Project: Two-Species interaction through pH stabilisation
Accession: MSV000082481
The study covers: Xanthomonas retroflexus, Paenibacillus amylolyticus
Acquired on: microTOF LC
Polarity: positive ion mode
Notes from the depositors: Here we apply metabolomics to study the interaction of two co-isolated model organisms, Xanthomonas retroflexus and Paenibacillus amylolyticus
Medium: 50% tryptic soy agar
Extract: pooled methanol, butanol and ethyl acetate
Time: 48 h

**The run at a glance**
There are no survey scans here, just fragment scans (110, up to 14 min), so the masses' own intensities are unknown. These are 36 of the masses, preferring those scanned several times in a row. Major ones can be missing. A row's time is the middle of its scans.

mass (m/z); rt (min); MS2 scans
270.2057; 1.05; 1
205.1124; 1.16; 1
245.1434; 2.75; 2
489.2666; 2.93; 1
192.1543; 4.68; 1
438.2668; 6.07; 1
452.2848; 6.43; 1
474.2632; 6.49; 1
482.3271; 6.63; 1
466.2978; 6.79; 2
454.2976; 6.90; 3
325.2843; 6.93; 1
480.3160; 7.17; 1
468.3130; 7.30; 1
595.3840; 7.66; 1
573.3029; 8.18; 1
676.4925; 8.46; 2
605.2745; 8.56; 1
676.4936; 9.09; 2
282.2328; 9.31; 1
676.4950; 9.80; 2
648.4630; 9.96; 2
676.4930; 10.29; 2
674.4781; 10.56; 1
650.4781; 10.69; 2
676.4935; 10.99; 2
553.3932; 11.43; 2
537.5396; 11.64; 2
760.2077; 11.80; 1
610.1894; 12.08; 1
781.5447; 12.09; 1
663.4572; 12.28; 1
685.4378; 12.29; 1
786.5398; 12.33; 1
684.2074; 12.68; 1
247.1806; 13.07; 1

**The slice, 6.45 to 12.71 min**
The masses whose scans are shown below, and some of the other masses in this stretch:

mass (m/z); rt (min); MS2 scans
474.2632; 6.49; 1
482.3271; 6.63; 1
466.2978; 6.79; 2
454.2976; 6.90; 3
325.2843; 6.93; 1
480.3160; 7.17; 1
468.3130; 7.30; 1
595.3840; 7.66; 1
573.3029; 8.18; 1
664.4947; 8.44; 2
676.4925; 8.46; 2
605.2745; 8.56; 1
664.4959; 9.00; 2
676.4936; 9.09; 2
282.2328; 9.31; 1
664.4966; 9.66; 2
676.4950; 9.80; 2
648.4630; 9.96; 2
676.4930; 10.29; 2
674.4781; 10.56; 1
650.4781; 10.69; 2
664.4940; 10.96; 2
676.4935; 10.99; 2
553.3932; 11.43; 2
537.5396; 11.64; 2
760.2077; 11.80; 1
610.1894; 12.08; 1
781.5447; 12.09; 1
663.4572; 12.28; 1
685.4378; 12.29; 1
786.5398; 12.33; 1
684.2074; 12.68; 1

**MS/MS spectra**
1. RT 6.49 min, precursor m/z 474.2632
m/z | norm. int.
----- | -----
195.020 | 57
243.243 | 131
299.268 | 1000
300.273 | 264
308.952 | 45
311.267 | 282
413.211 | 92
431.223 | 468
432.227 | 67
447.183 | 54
Ion formula probably C21H42NNaO7P+. This ion alone may not settle the call.

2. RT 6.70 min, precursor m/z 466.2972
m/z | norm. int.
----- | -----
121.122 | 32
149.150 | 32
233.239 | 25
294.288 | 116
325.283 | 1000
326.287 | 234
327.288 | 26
Ion formula probably C22H45NO7P+. A better scan would help confirm this.

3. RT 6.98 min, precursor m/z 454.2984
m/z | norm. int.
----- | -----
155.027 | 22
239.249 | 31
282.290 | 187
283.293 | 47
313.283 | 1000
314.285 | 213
Ion formula probably C21H45NO7P+. A better scan would help confirm this.

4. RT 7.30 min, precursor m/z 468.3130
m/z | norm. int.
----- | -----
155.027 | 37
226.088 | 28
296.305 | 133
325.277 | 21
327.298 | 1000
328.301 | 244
Composition C22H47NO7P+; not identified further.

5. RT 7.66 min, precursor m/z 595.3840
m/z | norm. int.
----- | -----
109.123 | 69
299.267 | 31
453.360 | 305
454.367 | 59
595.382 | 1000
Tentatively CCCCCCCCCc1ccc(OCCOCCOCCOCCOCCOCCOCCOCCO)cc1 (C31H56O9, [M+Na]+). This ion alone may not settle the call.

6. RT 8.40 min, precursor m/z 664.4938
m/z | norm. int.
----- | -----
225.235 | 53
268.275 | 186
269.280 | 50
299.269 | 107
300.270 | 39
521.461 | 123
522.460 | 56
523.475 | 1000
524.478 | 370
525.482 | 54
Composition C35H71NO8P+; not identified further. A better scan would help confirm this.
Peaks: 521.461: C33H61O4+ | 523.475: C33H63O4+

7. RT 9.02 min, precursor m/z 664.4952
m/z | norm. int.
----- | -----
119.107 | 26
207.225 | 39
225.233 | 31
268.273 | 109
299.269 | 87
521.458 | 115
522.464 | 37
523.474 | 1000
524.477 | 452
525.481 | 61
Ion formula probably C35H71NO8P+. A better scan would help confirm this.
Peaks: 521.458: C33H61O4+ | 523.474: C33H63O4+

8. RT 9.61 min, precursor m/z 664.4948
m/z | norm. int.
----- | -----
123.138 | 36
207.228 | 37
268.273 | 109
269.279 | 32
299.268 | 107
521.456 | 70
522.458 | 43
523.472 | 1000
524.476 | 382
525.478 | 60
Ion formula probably C35H71NO8P+. Class: Glycerophospholipids. A better scan would help confirm this.
Peaks: 523.472: C33H63O4+

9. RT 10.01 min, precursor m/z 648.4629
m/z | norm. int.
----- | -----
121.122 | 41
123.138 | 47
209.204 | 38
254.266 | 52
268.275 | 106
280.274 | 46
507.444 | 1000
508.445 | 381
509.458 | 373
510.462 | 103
Composition C34H67NO8P+; not identified further. A better scan would help confirm this.
Peaks: 507.444: C32H59O4+ | 509.458: C32H61O4+

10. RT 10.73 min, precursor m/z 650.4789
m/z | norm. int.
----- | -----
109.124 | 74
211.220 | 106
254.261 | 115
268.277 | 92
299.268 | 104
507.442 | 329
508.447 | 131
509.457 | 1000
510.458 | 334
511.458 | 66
Ion C34H69NO8P+, likely [M+H]+ of C34H68NO8P; structure open. A better scan would help confirm this.
Peaks: 507.442: C32H59O4+ | 509.457: C32H61O4+

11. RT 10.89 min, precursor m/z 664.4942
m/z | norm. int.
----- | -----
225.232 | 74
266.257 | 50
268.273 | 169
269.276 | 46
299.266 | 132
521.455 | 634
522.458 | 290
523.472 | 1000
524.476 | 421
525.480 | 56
Ion C35H71NO8P+, likely [M+H]+ of C35H70NO8P; structure open. A better scan would help confirm this.
Peaks: 523.472: C33H63O4+

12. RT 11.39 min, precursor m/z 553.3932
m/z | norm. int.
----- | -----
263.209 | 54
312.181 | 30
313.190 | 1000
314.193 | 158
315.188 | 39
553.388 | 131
Ion formula probably C30H58NaO5S+. A better scan would help confirm this. Some main peaks are unassigned, so the spectrum may be mixed.

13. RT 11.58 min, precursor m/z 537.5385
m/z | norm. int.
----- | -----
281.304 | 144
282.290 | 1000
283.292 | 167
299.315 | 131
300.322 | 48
Composition C34H69N2O2+; not identified further. A better scan would help confirm this.

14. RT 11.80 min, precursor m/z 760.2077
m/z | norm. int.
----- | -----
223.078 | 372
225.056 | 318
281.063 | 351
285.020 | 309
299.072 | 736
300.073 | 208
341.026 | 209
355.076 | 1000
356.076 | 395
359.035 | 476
Likely siloxane background ion. A better scan would help confirm this.

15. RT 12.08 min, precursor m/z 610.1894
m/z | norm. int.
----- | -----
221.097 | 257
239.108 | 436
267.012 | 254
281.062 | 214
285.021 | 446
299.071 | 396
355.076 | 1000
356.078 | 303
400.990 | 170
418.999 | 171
Likely siloxane background ion. A better scan would help confirm this.

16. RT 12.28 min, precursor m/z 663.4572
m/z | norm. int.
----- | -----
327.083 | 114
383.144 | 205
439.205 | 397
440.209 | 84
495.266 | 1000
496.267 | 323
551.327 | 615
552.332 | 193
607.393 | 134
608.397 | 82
[M+H]+ of C42H63O4P, probably Tris(2,4-di-tert-butylphenyl)phosphate, CC(C)(C)c1ccc(OP(=O)(Oc2ccc(C(C)(C)C)cc2C(C)(C)C)Oc2ccc(C(C)(C)C)cc2C(C)(C)C)c(C(C)(C)C)c1.
Ranked candidates for C42H63O4P [M+H]+: Tris(2,4-di-tert-butylphenyl)phosphate, CC(C)(C)c1ccc(OP(=O)(Oc2ccc(C(C)(C)C)cc2C(C)(C)C)Oc2ccc(C(C)(C)C)cc2C(C)(C)C)c(C(C)(C)C)c1 (84%) | not listed (16%)
Peaks: 383.144: C22H24O4P+ | 439.205: C26H32O4P+ | 495.266: C30H40O4P+ | 551.327: C34H48O4P+ | 607.393: C38H56O4P+ (C4H8 lost)

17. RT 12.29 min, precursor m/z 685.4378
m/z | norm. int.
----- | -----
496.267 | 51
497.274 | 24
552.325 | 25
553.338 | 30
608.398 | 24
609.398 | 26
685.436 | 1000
Appears at about the same time as scan 16, and together they fit one molecule, C42H63O4P, as [M+H]+ there and [M+Na]+ here. The ion is then C42H63NaO4P+.

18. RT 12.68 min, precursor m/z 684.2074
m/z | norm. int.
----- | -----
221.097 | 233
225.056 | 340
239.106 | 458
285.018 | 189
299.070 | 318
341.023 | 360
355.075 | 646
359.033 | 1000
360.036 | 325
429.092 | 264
Likely siloxane background ion. A better scan would help confirm this.

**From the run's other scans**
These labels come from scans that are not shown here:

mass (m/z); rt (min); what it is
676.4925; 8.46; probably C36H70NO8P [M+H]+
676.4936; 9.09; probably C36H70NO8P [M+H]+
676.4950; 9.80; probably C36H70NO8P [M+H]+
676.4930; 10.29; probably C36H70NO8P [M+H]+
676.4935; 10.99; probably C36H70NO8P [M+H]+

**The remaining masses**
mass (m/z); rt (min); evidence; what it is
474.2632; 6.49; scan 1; tentatively C21H42NNaO7P+
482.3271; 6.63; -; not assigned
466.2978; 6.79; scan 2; tentatively C22H45NO7P+
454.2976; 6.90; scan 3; tentatively C21H45NO7P+
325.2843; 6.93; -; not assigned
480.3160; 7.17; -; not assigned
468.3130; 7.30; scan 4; probably C22H47NO7P+
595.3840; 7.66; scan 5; tentatively CCCCCCCCCc1ccc(OCCOCCOCCOCCOCCOCCOCCOCCO)cc1, C31H56O9 [M+Na]+, usually a lab contaminant
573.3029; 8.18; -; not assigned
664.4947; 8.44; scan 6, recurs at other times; probably C35H71NO8P+ (perhaps background, or a peak's tail)
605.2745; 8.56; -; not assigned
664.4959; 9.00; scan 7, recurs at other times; tentatively C35H71NO8P+ (perhaps background, or a peak's tail)
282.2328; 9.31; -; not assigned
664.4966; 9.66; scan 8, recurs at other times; tentatively C35H71NO8P+ (perhaps background, or a peak's tail)
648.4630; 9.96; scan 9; probably C34H67NO8P+
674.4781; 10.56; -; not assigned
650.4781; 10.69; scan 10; probably C34H68NO8P [M+H]+
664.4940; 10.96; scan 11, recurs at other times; probably C35H70NO8P [M+H]+ (perhaps background, or a peak's tail)
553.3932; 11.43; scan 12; tentatively C30H58NaO5S+ (the spectrum may be mixed)
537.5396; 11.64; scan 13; probably C34H69N2O2+
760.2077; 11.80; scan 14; probably a siloxane background ion
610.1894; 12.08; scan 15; probably a siloxane background ion
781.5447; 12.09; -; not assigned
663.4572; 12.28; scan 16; likely Tris(2,4-di-tert-butylphenyl)phosphate, C42H63O4P [M+H]+, usually a lab contaminant
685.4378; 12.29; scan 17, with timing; probably [M+Na]+ of the molecule that gives 663.4572 (likely Tris(2,4-di-tert-butylphenyl)phosphate), usually a lab contaminant
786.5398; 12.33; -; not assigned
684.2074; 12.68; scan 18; probably a siloxane background ion

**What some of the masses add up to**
- At 12.28 min, 2 masses probably come from one molecule, likely Tris(2,4-di-tert-butylphenyl)phosphate (C42H63O4P), usually a lab contaminant: 663.4572 [M+H]+ and 685.4378 [M+Na]+.